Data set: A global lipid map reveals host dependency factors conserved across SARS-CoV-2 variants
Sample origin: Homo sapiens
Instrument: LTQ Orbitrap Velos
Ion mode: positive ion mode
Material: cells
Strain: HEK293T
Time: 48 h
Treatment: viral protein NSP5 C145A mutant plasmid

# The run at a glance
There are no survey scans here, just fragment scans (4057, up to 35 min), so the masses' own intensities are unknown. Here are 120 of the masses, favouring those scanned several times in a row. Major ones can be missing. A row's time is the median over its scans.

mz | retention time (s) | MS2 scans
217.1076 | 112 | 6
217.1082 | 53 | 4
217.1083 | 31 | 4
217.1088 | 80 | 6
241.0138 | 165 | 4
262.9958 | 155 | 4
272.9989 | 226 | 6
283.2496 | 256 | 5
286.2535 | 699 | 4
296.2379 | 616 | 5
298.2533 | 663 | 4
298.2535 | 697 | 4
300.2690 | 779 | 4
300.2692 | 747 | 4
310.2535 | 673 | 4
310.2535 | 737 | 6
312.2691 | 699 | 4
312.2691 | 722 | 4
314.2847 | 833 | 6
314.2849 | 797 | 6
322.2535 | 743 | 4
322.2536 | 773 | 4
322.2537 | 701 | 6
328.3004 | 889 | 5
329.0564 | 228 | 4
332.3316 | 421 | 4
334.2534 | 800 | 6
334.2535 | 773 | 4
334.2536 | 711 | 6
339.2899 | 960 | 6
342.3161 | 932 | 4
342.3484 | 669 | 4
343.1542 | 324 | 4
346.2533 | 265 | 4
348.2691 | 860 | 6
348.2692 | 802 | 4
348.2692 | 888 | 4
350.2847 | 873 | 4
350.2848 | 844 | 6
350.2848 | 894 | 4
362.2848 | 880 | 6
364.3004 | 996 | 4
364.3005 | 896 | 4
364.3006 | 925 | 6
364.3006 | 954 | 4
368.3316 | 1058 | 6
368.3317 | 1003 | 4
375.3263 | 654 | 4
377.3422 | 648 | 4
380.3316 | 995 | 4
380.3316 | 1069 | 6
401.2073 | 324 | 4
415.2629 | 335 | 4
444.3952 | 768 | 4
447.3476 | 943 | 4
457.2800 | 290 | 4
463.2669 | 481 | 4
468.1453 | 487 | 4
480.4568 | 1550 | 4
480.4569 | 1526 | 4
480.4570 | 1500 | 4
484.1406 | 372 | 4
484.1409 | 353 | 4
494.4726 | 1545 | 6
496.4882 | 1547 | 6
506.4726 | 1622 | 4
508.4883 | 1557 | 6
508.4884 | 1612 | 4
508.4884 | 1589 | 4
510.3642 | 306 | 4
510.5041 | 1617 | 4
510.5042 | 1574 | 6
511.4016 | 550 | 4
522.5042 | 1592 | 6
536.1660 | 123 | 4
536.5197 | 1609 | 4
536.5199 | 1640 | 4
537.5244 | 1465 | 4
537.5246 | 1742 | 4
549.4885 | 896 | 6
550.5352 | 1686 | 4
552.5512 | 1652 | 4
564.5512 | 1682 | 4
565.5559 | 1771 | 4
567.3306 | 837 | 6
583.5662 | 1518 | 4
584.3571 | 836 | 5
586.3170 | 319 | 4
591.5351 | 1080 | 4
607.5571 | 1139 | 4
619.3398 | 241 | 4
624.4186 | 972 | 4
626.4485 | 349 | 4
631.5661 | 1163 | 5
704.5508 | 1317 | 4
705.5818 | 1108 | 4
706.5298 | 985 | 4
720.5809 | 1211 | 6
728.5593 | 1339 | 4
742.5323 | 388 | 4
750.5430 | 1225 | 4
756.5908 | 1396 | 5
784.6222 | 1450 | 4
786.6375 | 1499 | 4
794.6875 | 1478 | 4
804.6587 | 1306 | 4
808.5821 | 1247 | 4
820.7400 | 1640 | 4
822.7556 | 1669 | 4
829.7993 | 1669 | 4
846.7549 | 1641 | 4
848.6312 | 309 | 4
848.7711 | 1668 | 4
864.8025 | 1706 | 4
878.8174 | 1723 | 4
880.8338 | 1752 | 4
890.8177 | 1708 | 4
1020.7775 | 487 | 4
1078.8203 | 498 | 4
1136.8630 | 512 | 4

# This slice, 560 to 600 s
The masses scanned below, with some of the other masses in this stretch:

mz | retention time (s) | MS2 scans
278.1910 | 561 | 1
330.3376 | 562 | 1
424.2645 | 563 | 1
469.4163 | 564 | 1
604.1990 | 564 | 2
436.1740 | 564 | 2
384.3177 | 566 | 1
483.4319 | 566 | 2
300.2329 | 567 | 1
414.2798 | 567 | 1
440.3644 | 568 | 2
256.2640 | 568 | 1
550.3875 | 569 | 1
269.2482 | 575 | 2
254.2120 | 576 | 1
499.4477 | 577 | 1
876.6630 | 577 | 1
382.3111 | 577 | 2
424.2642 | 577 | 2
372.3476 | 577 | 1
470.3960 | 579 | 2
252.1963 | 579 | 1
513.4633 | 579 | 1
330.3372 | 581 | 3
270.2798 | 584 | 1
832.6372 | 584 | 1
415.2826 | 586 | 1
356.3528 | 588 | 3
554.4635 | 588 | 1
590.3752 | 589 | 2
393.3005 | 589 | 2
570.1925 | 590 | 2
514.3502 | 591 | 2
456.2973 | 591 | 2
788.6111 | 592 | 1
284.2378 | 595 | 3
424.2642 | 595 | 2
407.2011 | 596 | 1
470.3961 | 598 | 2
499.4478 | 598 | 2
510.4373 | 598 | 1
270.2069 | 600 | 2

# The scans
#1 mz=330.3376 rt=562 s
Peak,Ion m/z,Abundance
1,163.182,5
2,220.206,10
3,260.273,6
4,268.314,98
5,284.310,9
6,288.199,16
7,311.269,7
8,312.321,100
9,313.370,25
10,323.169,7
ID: Ion formula probably C20H44NO2+. A better scan would help confirm this. Some main peaks are unassigned, so the spectrum may be mixed.

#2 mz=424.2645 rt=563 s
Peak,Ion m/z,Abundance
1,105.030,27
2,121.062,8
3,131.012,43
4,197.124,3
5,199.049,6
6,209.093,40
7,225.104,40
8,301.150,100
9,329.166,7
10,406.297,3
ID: Composition C30H34NO+; not identified further. A better scan would help confirm this. Some main peaks are unassigned, so the spectrum may be mixed.

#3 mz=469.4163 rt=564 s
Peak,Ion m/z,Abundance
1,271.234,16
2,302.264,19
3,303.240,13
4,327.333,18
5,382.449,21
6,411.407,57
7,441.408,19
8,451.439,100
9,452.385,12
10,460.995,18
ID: Ion formula probably C31H53N2O+. A better scan would help confirm this. Some main peaks are unassigned, so the spectrum may be mixed.

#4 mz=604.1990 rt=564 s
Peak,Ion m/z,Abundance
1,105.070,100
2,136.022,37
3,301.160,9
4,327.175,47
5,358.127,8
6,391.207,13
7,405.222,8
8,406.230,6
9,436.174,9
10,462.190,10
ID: Small ions: 105.070 C8H9+. Formula candidates: C33H34NO8S+ 0.09.

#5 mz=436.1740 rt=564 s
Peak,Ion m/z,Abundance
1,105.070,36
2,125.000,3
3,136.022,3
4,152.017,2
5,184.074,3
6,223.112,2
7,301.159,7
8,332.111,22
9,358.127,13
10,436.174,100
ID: Mass differences fit C6H6 to 358.127. Small ions: 105.070 C8H9+.

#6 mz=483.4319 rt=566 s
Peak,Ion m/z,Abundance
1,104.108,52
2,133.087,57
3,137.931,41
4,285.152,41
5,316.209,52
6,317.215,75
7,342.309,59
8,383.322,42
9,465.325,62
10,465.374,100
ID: Small ions: 133.087 C6H13O3+, 104.108 C5H14NO+.

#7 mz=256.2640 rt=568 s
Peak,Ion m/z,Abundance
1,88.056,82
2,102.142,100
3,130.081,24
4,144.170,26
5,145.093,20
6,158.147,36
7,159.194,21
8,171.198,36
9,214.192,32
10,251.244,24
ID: Ion formula probably C16H34NO+. A better scan would help confirm this. Some main peaks are unassigned, so the spectrum may be mixed.

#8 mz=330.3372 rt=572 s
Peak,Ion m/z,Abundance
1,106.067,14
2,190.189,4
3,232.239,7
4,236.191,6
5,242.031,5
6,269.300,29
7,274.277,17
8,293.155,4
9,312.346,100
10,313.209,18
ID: Ion formula probably C20H44NO2+. Some main peaks are unassigned, so the spectrum may be mixed.

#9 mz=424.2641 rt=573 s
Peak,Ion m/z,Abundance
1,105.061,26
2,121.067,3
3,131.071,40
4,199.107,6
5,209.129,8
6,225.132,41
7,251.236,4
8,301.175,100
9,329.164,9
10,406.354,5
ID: Composition C30H34NO+; not identified further. A better scan would help confirm this. Some main peaks are unassigned, so the spectrum may be mixed.

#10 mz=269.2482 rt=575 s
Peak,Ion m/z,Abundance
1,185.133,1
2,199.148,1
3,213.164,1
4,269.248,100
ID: Ion formula probably C17H33O2+.

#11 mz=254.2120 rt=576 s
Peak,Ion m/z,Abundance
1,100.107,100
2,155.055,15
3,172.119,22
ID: Ion formula probably C15H28NO2+. Some main peaks are unassigned, so the spectrum may be mixed.

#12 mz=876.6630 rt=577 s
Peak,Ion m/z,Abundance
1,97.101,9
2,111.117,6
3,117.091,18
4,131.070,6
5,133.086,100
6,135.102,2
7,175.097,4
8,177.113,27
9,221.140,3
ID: Likely formula C44H90O15 ([M+NH4]+, ion C44H94NO15+). Estimated probability 0.84. Class: Organooxygen compounds.
Structure candidates for C44H90O15 [M+NH4]+, most likely first:
- CCCCCCCCCCCCCCCCOCCOCCOCCOCCOCCOCCOCCOCCOCCOCCOCCOCCOCCOCCO, p=48%
- not listed, p=52%
Peak assignments:
- 97.101: C7H13+
- 111.117: C8H15+
- 117.091: C6H13O2+
- 131.070: C6H11O3+
- 133.086: C6H13O3+
- 175.097: C8H15O4+
- 177.113: C8H17O4+

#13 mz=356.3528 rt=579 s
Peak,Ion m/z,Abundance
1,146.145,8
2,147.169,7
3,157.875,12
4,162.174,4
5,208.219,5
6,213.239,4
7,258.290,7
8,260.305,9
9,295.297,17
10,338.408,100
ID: Ion formula probably C22H46NO2+. Some main peaks are unassigned, so the spectrum may be mixed.

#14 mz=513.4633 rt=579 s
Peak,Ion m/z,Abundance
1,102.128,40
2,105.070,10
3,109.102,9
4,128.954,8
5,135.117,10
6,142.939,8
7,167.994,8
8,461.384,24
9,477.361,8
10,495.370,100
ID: Small ions: 135.117 C10H15+, 109.102 C8H13+, 105.070 C8H9+, 102.128 C6H16N+.

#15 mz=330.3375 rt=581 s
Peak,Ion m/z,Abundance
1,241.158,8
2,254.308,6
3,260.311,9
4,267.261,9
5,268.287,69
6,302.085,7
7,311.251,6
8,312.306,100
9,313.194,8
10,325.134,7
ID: Ion formula probably C20H44NO2+. Some main peaks are unassigned, so the spectrum may be mixed.

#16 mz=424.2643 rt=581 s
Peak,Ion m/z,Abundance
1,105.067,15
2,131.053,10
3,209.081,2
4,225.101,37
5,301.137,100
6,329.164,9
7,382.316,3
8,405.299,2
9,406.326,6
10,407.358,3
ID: Composition C30H34NO+; not identified further. A better scan would help confirm this. Some main peaks are unassigned, so the spectrum may be mixed.

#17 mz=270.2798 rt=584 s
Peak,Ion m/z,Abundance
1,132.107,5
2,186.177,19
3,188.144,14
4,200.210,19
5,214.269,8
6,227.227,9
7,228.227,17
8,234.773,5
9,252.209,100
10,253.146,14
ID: Ion formula probably C17H36NO+. A better scan would help confirm this. Some main peaks are unassigned, so the spectrum may be mixed.

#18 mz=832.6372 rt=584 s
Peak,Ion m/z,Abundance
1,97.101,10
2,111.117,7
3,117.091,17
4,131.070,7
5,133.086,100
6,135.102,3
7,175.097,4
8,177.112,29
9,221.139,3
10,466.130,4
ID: Tentatively CCCCCCCCCCCCCCCCOCCOCCOCCOCCOCCOCCOCCOCCOCCOCCOCCOCCOCCO or a related isomer (C42H86O14, [M+NH4]+). Estimated probability 0.56. Class: Organooxygen compounds.
Peak assignments:
- 97.101: C7H13+
- 111.117: C8H15+
- 117.091: C6H13O2+
- 131.070: C6H11O3+
- 133.086: C6H13O3+
- 177.112: C8H17O4+

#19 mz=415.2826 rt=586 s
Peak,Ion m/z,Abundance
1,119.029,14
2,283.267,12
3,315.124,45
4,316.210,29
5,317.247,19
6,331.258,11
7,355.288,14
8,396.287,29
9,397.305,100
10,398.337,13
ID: Ion formula probably C24H40NaO4+. This ion alone may not settle the call. Some main peaks are unassigned, so the spectrum may be mixed.

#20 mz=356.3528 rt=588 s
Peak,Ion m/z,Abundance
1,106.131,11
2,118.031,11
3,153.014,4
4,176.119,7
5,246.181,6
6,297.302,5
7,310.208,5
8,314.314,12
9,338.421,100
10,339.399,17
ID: Ion formula probably C22H46NO2+. Some main peaks are unassigned, so the spectrum may be mixed.

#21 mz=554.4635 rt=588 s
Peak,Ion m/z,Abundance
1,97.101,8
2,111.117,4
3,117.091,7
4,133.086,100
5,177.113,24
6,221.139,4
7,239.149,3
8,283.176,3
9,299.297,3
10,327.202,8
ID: Likely formula C29H60O8 ([M+NH4]+, ion C29H64NO8+). Estimated probability 0.96. Class: Organooxygen compounds.
Structure candidates for C29H60O8 [M+NH4]+, most likely first:
- CCCCCCCCCCCCCCCOCCOCCOCCOCCOCCOCCOCCO, p=54%
- not listed, p=46%
Peak assignments:
- 97.101: C7H13+
- 117.091: C6H13O2+
- 327.202: C14H31O8+

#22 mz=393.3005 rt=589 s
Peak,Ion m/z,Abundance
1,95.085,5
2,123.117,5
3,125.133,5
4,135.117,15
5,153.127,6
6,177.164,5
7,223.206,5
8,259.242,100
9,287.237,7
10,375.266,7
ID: Likely formula C24H40O4 ([M+H]+, ion C24H41O4+). Estimated probability 0.81. Class: Prenol lipids.
Peak assignments:
- 95.085: C7H11+
- 123.117: C9H15+
- 125.133: C9H17+
- 135.117: C10H15+
- 153.127: C10H17O+
- 177.164: C13H21+
- 223.206: C15H27O+
- 259.242: C19H31+
- 287.237: C20H31O+

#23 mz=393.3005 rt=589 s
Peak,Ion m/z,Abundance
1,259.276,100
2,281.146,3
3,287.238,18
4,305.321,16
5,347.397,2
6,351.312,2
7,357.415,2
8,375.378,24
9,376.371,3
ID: Composition C24H41O4+; not identified further. A better scan would help confirm this. Some main peaks are unassigned, so the spectrum may be mixed.

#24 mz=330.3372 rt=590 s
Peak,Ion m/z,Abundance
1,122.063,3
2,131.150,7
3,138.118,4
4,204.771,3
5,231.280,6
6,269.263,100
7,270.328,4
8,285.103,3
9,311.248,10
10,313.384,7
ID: Ion formula probably C20H44NO2+. Some main peaks are unassigned, so the spectrum may be mixed.

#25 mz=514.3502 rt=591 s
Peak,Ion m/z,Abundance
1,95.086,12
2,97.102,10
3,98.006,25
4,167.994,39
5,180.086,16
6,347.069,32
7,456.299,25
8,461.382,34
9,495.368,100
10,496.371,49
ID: Small ions: 97.102 C7H13+, 95.086 C7H11+.

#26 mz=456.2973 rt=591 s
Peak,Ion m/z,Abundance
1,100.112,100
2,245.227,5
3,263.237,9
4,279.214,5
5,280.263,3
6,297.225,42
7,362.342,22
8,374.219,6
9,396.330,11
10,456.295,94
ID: Formula candidates: C25H46NO2S2+ 0.76. Top candidate: [M+H]+ of C25H45NO2S2. If C25H46NO2S2+: assigned product ions: 396.330 C24H46NOS+, 374.219 C19H36NO2S2+, 362.342 C24H44NO+, 297.225 C18H33OS+, 279.214 C18H31S+, 263.237 C18H31O+, 245.227 C18H29+, 100.112 C6H14N+.

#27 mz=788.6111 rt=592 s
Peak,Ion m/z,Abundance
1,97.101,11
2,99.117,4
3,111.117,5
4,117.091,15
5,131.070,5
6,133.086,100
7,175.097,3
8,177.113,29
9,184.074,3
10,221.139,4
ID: Tentatively CCCCCCCCCCCCCCCCOCCOCCOCCOCCOCCOCCOCCOCCOCCOCCOCCOCCO or a related isomer (C40H82O13, [M+NH4]+). Estimated probability 0.58. Class: Organooxygen compounds.
Peak assignments:
- 97.101: C7H13+
- 111.117: C8H15+
- 117.091: C6H13O2+
- 131.070: C6H11O3+
- 133.086: C6H13O3+
- 177.113: C8H17O4+

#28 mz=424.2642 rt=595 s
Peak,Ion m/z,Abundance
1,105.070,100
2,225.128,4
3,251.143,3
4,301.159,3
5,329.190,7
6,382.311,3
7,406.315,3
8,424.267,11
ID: Composition C30H34NO+; not identified further. Estimated probability 1.00.
Structure candidates for C30H30O [M+NH4]+, most likely first:
- 2,4,5-tris(1-phenylethyl)phenol, CC(c1ccccc1)c1cc(C(C)c2ccccc2)c(C(C)c2ccccc2)cc1O, p=23%
- 2,3,6-tris(1-phenylethyl)phenol, CC(c1ccccc1)c1ccc(C(C)c2ccccc2)c(C(C)c2ccccc2)c1O, p=14%
- 2,4,6-tris(1-phenylethyl)phenol, CC(c1ccccc1)c1cc(C(C)c2ccccc2)c(O)c(C(C)c2ccccc2)c1, p=8%
- 2,3,5-tris(1-phenylethyl)phenol, CC(c1ccccc1)c1cc(O)c(C(C)c2ccccc2)c(C(C)c2ccccc2)c1, p=5%
- 3,4,5-tris(1-phenylethyl)phenol, CC(c1ccccc1)c1cc(O)cc(C(C)c2ccccc2)c1C(C)c1ccccc1, p=4%
- not listed, p=46%
Peak assignments:
- 105.070: C8H9+
- 329.190: C24H25O+ (C6H9N lost)
- 424.267: C30H34NO+ precursor

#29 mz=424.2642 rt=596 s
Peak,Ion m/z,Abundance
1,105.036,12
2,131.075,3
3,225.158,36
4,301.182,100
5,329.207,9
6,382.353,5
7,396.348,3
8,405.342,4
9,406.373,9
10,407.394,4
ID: Composition C30H34NO+; not identified further. A better scan would help confirm this.

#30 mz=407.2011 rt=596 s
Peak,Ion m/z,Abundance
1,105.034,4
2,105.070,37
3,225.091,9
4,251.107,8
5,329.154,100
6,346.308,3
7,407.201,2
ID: Mass differences fit C6H6 to 329.154. Formula candidates: C29H27O2+ 0.83. If C29H27O2+: fragments: 329.154 C23H21O2+, 251.107 C17H15O2+, 225.091 C15H13O2+, 105.070 C8H9+, 105.034 C7H5O+.

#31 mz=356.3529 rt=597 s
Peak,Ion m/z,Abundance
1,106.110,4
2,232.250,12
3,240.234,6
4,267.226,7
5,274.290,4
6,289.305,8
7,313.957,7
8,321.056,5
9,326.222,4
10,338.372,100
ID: Composition C22H46NO2+; not identified further. Some main peaks are unassigned, so the spectrum may be mixed.

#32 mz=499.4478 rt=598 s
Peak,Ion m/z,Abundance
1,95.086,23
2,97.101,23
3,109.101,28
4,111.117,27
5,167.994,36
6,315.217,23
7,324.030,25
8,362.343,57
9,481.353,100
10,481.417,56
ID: Small ions: 111.117 C8H15+, 109.101 C8H13+, 97.101 C7H13+, 95.086 C7H11+.

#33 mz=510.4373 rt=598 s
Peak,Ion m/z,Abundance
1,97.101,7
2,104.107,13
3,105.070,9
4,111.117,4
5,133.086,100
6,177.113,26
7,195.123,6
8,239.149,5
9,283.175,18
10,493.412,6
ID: Tentatively CCCCCCCCCCCCCCCOCCOCCOCCOCCOCCOCCO or a related isomer (C27H56O7, [M+NH4]+). Estimated probability 0.52. Class: Organooxygen compounds.
Structure candidates for C27H56O7 [M+NH4]+, most likely first:
- CCCCCCCCCCCCCCCOCCOCCOCCOCCOCCOCCO, p=27%
- not listed, p=73%
Peak assignments:
- 97.101: C7H13+
- 105.070: C8H9+
- 111.117: C8H15+
- 195.123: C8H19O5+
- 239.149: C10H23O6+
- 283.175: C12H27O7+
- 493.412: C27H57O7+ (NH3 lost)

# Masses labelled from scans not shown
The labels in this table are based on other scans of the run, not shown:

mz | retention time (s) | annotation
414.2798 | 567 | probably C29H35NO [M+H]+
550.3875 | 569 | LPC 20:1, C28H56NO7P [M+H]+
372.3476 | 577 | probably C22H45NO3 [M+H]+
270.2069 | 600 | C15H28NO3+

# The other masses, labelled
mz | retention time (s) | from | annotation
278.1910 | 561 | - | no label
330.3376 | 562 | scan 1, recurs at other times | tentatively C20H44NO2+ (the spectrum may be mixed) (perhaps background, or a peak's tail)
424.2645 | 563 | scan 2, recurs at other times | probably C30H34NO+ (the spectrum may be mixed) (perhaps background, or a peak's tail)
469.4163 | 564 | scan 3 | tentatively C31H53N2O+ (the spectrum may be mixed)
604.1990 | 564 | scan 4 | no label
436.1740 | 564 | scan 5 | no label
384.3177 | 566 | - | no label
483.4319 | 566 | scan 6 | no label
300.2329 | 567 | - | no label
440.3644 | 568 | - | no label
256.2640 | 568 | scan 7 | tentatively C16H34NO+ (the spectrum may be mixed)
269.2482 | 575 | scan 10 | tentatively C17H33O2+
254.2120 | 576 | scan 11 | tentatively C15H28NO2+ (the spectrum may be mixed)
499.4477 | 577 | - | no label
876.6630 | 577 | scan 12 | probably C44H90O15 [M+NH4]+
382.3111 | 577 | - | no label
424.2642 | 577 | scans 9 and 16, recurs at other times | probably C30H34NO+ (the spectrum may be mixed) (perhaps background, or a peak's tail)
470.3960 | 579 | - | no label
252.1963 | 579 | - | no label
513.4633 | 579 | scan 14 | no label
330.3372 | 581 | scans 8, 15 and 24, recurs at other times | tentatively C20H44NO2+ (the spectrum may be mixed) (perhaps background, or a peak's tail)
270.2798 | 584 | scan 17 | tentatively C17H36NO+ (the spectrum may be mixed)
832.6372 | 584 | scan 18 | tentatively CCCCCCCCCCCCCCCCOCCOCCOCCOCCOCCOCCOCCOCCOCCOCCOCCOCCOCCO or an isomer, C42H86O14 [M+NH4]+, usually a lab contaminant
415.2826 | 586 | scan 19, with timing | probably [M+Na]+ of the molecule that gives 393.3005 (C24H40O4)
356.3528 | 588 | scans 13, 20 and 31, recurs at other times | tentatively C22H46NO2+ (the spectrum may be mixed) (perhaps background, or a peak's tail)
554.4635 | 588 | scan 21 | probably C29H60O8 [M+NH4]+
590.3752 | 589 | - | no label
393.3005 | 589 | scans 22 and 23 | probably C24H40O4 [M+H]+
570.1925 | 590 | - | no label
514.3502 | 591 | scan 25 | no label
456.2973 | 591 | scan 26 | no label
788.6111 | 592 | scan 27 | tentatively CCCCCCCCCCCCCCCCOCCOCCOCCOCCOCCOCCOCCOCCOCCOCCOCCOCCO or an isomer, C40H82O13 [M+NH4]+, usually a lab contaminant
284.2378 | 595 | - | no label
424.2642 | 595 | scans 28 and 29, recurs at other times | C30H34NO+ (perhaps background, or a peak's tail)
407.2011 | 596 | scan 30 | no label
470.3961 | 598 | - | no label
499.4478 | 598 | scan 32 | no label
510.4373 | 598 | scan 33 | tentatively CCCCCCCCCCCCCCCOCCOCCOCCOCCOCCOCCO or an isomer, C27H56O7 [M+NH4]+, usually a lab contaminant

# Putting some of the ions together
- At 589 s, 2 masses probably come from one molecule, C24H40O4: 393.3005 [M+H]+ and 415.2826 [M+Na]+.